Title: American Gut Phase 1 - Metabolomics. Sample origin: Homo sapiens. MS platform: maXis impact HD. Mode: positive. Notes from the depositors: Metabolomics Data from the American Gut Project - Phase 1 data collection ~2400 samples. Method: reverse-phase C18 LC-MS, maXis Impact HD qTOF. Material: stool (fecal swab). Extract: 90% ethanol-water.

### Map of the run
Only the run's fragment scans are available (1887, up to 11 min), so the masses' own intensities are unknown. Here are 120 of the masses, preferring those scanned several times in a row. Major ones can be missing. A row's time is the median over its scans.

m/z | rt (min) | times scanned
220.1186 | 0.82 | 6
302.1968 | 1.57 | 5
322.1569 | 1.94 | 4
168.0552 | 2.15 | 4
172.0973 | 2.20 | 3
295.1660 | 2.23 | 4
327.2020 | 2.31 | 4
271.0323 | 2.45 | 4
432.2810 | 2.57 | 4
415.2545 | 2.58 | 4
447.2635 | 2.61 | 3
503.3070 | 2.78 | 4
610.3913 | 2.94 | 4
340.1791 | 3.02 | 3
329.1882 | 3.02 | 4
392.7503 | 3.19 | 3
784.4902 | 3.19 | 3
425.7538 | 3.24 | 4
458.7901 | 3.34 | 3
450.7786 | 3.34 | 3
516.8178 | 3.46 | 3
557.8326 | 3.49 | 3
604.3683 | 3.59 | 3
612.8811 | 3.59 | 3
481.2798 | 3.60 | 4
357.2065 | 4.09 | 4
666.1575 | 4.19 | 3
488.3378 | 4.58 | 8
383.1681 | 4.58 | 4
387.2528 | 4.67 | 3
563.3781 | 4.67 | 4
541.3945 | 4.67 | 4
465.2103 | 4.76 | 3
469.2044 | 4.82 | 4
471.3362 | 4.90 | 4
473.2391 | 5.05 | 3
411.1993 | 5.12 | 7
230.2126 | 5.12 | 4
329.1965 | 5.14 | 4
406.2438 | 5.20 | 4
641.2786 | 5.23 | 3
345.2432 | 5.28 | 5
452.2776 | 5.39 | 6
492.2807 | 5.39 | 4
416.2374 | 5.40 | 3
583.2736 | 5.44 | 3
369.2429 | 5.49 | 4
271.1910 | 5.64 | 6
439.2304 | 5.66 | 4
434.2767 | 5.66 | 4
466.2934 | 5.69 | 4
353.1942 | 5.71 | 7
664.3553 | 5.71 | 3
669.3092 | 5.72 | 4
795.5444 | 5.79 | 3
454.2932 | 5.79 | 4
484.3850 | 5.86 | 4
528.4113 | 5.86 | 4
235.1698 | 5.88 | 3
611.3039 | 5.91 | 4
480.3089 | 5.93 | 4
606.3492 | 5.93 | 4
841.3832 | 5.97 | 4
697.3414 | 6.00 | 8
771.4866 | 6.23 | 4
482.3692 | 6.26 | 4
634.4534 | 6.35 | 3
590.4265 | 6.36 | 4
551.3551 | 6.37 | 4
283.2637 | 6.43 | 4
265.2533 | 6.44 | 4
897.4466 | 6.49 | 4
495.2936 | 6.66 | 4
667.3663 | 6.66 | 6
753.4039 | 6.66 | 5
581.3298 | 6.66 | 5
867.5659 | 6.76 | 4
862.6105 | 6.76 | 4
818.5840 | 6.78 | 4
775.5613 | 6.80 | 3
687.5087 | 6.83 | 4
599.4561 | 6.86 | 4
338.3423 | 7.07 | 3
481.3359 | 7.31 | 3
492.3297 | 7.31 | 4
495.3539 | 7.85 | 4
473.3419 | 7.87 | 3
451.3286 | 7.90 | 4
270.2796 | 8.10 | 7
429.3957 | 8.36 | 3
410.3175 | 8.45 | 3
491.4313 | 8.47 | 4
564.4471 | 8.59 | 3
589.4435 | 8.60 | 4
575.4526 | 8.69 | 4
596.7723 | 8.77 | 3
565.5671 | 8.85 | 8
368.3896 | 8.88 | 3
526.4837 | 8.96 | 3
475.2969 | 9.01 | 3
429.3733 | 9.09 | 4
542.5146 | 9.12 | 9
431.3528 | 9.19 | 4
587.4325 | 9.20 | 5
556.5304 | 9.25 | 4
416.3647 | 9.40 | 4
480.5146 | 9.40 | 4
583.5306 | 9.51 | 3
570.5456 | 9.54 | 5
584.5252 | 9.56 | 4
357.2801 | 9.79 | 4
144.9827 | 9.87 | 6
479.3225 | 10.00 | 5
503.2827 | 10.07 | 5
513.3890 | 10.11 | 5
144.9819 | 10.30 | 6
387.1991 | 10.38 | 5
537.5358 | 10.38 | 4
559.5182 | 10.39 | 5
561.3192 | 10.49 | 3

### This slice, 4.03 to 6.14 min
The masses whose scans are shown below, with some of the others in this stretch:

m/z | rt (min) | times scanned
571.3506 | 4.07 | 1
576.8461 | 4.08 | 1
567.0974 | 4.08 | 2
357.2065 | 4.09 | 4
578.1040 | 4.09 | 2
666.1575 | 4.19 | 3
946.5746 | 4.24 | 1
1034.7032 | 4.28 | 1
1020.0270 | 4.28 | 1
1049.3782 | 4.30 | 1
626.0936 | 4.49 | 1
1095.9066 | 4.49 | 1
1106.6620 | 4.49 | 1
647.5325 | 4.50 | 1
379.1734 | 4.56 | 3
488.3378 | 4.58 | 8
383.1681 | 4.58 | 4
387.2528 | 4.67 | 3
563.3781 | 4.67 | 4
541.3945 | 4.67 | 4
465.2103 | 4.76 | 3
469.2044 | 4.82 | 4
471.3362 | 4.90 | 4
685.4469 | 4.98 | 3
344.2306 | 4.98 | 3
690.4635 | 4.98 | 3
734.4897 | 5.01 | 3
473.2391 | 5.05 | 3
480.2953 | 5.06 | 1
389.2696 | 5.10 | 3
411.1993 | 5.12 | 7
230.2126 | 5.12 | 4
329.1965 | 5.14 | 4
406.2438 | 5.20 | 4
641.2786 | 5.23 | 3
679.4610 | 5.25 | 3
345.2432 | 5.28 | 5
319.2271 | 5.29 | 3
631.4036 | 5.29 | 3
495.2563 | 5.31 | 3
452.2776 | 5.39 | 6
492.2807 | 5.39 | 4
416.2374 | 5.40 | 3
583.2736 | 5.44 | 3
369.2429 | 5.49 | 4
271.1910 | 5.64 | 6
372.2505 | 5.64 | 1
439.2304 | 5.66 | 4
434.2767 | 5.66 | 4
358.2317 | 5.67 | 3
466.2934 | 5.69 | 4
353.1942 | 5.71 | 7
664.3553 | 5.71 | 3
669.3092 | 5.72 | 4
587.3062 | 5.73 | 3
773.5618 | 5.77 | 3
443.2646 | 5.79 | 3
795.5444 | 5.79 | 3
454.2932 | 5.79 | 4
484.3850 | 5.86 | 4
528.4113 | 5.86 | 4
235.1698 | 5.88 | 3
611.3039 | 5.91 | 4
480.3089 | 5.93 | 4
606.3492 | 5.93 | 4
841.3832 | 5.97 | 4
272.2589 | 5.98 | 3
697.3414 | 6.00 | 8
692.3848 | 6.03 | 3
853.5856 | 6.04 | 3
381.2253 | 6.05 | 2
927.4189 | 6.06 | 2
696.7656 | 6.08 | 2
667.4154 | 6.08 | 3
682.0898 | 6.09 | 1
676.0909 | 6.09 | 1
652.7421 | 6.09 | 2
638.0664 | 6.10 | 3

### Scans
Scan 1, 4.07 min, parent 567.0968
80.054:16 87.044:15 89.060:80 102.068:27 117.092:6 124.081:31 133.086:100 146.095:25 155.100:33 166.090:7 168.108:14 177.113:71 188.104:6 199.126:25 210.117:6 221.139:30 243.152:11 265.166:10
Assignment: Small ions: 117.092 C6H13O2+, 89.060 C4H9O2+, 87.044 C4H7O2+.

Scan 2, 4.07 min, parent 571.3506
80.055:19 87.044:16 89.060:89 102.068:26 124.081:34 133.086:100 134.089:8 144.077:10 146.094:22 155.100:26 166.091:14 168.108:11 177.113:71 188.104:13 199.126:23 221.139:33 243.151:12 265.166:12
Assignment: Small ions: 89.060 C4H9O2+, 87.044 C4H7O2+.

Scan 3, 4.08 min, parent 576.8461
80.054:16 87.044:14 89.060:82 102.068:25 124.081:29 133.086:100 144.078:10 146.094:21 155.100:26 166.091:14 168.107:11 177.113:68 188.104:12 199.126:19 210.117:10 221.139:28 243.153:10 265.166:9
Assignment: Small ions: 89.060 C4H9O2+, 87.044 C4H7O2+.

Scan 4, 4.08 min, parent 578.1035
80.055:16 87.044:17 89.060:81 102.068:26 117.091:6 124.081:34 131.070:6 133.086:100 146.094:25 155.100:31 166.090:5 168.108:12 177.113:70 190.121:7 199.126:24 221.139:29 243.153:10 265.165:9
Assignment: Small ions: 89.060 C4H9O2+, 87.044 C4H7O2+.

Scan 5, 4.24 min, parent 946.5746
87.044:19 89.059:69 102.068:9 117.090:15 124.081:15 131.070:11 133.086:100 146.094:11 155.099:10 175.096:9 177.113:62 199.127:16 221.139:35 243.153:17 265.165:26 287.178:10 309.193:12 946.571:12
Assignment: Small ions: 89.059 C4H9O2+, 87.044 C4H7O2+.

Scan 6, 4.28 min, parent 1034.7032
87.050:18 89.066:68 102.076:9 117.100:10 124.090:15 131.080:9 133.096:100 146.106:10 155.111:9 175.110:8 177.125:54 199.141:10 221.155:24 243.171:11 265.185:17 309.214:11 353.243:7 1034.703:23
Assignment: Small ions: 131.080 C5H11N2O2+.

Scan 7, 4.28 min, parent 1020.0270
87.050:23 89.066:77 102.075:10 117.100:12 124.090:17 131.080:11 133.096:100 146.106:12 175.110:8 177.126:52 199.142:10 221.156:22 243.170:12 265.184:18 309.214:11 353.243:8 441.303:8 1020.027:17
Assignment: Small ions: 131.080 C5H11N2O2+.

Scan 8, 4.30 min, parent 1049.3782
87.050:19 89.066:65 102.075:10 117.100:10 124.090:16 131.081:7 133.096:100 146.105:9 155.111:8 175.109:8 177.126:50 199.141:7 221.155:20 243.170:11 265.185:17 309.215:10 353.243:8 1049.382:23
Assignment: Small ions: 131.081 C5H11N2O2+.

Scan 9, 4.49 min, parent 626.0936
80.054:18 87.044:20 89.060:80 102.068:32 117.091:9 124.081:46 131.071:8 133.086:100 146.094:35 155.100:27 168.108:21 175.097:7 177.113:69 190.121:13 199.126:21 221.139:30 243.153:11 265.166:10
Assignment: Small ions: 131.071 C6H11O3+, 89.060 C4H9O2+, 87.044 C4H7O2+.

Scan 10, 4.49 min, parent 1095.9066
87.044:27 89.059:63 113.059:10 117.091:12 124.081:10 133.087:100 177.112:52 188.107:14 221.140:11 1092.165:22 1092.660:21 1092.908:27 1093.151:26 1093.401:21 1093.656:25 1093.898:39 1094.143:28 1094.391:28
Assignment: Small ions: 117.091 C6H13O2+, 89.059 C4H9O2+, 87.044 C4H7O2+.

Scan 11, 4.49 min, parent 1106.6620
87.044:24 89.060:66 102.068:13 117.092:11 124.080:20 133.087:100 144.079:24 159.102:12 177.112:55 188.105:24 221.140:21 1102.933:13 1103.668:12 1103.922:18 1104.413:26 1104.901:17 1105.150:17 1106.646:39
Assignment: Small ions: 159.102 C8H15O3+, 89.060 C4H9O2+, 87.044 C4H7O2+.

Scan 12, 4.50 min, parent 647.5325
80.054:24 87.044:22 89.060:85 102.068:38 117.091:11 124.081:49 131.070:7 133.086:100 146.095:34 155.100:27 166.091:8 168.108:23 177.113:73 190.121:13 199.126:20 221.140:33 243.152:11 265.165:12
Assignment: Small ions: 131.070 C6H11O3+, 117.091 C6H13O2+, 89.060 C4H9O2+, 87.044 C4H7O2+.

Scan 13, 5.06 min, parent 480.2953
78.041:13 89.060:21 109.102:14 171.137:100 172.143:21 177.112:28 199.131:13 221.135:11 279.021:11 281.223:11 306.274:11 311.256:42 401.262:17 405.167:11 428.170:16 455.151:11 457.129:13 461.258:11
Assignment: Small ions: 109.102 C8H13+, 89.060 C4H9O2+.

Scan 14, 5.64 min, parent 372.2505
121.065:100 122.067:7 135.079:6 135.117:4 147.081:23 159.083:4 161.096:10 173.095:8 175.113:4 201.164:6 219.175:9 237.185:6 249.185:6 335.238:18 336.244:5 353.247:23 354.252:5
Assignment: Best ion formula, uncertain: C23H34NO3+. This scan alone may not settle the call. Confidence 0.62.
Peaks: 121.065: C8H9O+; 135.117: C10H15+; 147.081: C10H11O+; 161.096: C11H13O+; 173.095: C12H13O+ (C11H21NO2 lost); 201.164: C15H21+ (C8H13NO3 lost); 219.175: C15H23O+ (C8H11NO2 lost); 237.185: C15H25O2+ (C8H9NO lost); 249.185: C16H25O2+ (C7H9NO lost)

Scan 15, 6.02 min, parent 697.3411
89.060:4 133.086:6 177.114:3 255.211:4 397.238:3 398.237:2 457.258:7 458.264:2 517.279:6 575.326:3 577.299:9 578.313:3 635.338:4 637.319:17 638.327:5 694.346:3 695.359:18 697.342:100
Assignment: Best ion formula, uncertain: C33H54NaO14+. This scan alone may not settle the call. Confidence 0.76.
Peaks: 89.060: C4H9O2+; 255.211: C19H27+; 457.258: C25H38NaO6+; 517.279: C27H42NaO8+ (C6H12O6 lost); 575.326: C25H51O14+ (C8H3Na lost); 635.338: C32H52NaO11+ (CH2O3 lost); 637.319: C31H50NaO12+ (C2H4O2 lost); 697.342: C33H54NaO14+ (precursor)

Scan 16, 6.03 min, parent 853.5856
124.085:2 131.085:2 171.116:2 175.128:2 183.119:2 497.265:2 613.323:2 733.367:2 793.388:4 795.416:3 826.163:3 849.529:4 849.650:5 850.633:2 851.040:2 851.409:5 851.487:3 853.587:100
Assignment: Best ion formula, uncertain: C42H86NaO15+. Another ion of the same compound would help confirm this.

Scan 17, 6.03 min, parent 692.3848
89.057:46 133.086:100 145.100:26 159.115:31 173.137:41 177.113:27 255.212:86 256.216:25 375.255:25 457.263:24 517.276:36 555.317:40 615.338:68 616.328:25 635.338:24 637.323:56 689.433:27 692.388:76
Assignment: Best ion formula, uncertain: C33H58NO14+. This scan alone may not settle the call. Confidence 0.79.
Peaks: 145.100: C11H13+; 255.212: C19H27+; 375.255: C26H33NO+•; 457.263: C20H41O11+; 555.317: C29H47O10+ (C4H11NO4 lost); 615.338: C31H51O12+ (C2H7NO2 lost); 616.328: C30H50NO12+ (C3H8O2 lost); 692.388: C33H58NO14+ (precursor)

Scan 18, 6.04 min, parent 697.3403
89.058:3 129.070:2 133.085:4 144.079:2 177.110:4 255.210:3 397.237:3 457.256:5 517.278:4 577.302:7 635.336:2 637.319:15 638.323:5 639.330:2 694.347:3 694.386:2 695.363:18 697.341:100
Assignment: Best ion formula, uncertain: C33H54NaO14+. This scan alone may not settle the call.

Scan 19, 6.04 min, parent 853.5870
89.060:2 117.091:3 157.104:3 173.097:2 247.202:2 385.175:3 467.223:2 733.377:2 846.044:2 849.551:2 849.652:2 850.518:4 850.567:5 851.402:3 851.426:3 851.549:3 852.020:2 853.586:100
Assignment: Best ion formula, uncertain: C42H86NaO15+. Another ion of the same compound would help confirm this.

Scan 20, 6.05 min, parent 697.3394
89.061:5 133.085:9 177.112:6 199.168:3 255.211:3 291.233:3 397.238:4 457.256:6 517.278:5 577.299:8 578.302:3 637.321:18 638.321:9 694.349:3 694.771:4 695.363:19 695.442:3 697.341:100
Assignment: Best ion formula, uncertain: C33H54NaO14+. This scan alone may not settle the call. Confidence 0.76.
Peaks: 199.168: C12H23O2+; 255.211: C19H27+; 457.256: C25H38NaO6+; 517.278: C27H42NaO8+ (C6H12O6 lost); 697.341: C33H54NaO14+ (precursor)

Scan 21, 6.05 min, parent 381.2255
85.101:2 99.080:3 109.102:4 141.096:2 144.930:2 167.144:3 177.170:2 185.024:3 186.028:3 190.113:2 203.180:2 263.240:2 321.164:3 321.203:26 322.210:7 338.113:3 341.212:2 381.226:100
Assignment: Best ion formula, uncertain: C19H34NaO6+. This scan alone may not settle the call. Confidence 0.81.
Peaks: 85.101: C6H13+; 99.080: C6H11O+; 109.102: C8H13+; 203.180: C15H23+; 321.203: C17H30NaO4+ (C2H4O2 lost); 381.226: C19H34NaO6+ (precursor)

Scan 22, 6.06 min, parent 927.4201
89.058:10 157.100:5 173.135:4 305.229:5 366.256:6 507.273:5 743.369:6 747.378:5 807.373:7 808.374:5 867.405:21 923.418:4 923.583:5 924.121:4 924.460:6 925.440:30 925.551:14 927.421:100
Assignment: Best ion formula, uncertain: C43H68NaO20+. This scan alone may not settle the call.

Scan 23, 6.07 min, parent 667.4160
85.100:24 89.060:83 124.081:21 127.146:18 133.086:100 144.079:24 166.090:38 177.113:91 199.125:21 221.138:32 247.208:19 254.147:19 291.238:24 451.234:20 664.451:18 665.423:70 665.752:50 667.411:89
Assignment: Small ions: 89.060 C4H9O2+, 85.100 C6H13+.

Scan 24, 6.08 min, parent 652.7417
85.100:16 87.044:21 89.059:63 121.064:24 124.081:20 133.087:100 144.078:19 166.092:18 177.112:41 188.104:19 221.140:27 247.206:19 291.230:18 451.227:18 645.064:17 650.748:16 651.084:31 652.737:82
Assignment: Small ions: 89.059 C4H9O2+, 87.044 C4H7O2+, 85.100 C6H13+.

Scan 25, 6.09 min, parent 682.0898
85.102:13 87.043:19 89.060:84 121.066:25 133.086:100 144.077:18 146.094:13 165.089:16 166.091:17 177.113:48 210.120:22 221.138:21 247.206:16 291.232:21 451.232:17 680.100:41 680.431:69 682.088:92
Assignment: Small ions: 89.060 C4H9O2+, 87.043 C4H7O2+, 85.102 C6H13+.

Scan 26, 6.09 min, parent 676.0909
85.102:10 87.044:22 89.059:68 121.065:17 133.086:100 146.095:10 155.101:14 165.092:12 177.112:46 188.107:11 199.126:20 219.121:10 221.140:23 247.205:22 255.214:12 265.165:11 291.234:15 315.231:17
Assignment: Small ions: 165.092 C10H13O2+, 121.065 C8H9O+, 89.059 C4H9O2+, 87.044 C4H7O2+, 85.102 C6H13+.

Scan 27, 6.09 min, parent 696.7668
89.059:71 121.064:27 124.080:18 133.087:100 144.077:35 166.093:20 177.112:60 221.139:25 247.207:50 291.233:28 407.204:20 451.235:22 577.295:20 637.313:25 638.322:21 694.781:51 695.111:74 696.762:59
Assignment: Small ions: 89.059 C4H9O2+.

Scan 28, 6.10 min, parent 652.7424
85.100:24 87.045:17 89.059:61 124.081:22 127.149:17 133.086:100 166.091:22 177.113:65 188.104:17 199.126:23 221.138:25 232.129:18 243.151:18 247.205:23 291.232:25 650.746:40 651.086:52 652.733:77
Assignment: Small ions: 127.149 C9H19+, 89.059 C4H9O2+, 87.045 C4H7O2+, 85.100 C6H13+.

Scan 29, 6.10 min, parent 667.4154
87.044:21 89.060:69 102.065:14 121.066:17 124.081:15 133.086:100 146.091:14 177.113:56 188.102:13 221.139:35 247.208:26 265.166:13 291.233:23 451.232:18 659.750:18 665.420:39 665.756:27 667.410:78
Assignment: Small ions: 146.091 C5H12N3O2+, 102.065 C3H8N3O+, 89.060 C4H9O2+, 87.044 C4H7O2+.

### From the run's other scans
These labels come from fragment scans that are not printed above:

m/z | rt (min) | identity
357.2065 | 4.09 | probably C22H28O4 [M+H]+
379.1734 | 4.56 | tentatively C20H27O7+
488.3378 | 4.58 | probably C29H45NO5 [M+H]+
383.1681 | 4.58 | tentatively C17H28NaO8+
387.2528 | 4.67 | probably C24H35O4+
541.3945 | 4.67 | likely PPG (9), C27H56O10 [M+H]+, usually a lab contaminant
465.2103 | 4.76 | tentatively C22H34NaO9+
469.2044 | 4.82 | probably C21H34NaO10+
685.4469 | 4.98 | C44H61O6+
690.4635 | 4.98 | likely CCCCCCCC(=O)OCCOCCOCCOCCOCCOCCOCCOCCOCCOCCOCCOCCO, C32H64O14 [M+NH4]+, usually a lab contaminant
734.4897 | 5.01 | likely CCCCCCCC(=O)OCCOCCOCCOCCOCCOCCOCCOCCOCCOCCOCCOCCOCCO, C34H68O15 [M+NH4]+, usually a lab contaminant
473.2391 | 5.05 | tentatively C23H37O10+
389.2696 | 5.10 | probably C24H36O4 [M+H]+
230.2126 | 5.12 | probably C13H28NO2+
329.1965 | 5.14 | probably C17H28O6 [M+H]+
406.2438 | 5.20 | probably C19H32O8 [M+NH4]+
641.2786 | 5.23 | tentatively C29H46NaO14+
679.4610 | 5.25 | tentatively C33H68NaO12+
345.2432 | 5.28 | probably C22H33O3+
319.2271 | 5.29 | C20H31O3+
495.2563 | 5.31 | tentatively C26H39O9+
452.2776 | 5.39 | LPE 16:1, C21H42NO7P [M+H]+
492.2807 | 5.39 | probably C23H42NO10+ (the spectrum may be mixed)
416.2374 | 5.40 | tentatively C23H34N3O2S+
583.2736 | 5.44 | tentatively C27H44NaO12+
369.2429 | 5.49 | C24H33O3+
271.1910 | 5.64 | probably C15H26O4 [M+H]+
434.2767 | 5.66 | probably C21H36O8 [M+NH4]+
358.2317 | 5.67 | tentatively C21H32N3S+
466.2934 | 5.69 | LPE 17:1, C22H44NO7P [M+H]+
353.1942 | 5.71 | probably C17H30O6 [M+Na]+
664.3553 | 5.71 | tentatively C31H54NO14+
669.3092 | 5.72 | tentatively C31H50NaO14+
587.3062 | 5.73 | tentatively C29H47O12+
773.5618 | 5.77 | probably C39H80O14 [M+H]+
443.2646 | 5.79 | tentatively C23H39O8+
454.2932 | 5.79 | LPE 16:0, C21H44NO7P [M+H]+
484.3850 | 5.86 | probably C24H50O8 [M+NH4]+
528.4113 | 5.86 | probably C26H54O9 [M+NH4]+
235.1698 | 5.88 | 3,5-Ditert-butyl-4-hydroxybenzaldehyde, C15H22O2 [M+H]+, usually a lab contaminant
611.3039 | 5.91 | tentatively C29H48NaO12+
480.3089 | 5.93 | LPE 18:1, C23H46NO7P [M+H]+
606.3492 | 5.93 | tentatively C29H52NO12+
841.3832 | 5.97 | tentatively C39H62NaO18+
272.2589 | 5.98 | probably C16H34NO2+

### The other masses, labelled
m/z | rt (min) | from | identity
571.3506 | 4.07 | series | probably an ethoxylated polymer, in a series with steps of C2H4O
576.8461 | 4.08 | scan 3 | unlabelled
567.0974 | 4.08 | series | probably an ethoxylated polymer, in a series with steps of C2H4O
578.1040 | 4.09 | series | probably an ethoxylated polymer, in a series with steps of C2H4O
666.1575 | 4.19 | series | probably an ethoxylated polymer, in a series with steps of C2H4O
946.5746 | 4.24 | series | probably an ethoxylated polymer, in a series with steps of C2H4O
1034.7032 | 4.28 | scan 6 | unlabelled
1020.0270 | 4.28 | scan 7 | unlabelled
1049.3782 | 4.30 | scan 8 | unlabelled
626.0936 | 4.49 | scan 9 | unlabelled
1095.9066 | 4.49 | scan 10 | unlabelled
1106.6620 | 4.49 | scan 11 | unlabelled
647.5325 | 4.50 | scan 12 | unlabelled
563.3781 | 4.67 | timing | probably [M+Na]+ of the molecule that gives 541.3945 (likely PPG (9)), usually a lab contaminant
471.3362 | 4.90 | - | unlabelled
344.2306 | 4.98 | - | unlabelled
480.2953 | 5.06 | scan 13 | unlabelled
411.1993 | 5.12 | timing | probably [M+Na]+ of the molecule that gives 406.2438 (C19H32O8)
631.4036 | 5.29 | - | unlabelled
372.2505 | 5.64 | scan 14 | tentatively C23H34NO3+
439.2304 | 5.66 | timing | probably [M+Na]+ of the molecule that gives 434.2767 (C21H36O8)
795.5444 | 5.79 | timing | probably [M+Na]+ of the molecule that gives 773.5618 (C39H80O14)
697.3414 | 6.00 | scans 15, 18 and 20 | tentatively C33H54NaO14+
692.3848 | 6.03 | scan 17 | tentatively C33H58NO14+
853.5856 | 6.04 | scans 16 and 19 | tentatively C42H86NaO15+
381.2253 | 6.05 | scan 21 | tentatively C19H34NaO6+
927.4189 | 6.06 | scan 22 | tentatively C43H68NaO20+
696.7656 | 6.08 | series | probably an ethoxylated polymer, in a series with steps of C2H4O
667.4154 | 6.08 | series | probably an ethoxylated polymer, in a series with steps of C2H4O
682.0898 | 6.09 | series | probably an ethoxylated polymer, in a series with steps of C2H4O
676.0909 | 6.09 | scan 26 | unlabelled
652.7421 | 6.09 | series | probably an ethoxylated polymer, in a series with steps of C2H4O
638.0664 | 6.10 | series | probably an ethoxylated polymer, in a series with steps of C2H4O

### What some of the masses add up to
- At 4.67 min, 2 masses probably come from one molecule, likely PPG (9) (C27H56O10), usually a lab contaminant: 541.3945 [M+H]+ and 563.3781 [M+Na]+.
- At 5.20 min, 2 masses probably come from one molecule, C19H32O8: 406.2438 [M+NH4]+ and 411.1993 [M+Na]+.
- At 5.66 min, 2 masses probably come from one molecule, C21H36O8: 434.2767 [M+NH4]+ and 439.2304 [M+Na]+.
- At 5.77 min, 2 masses probably come from one molecule, C39H80O14: 773.5618 [M+H]+ and 795.5444 [M+Na]+.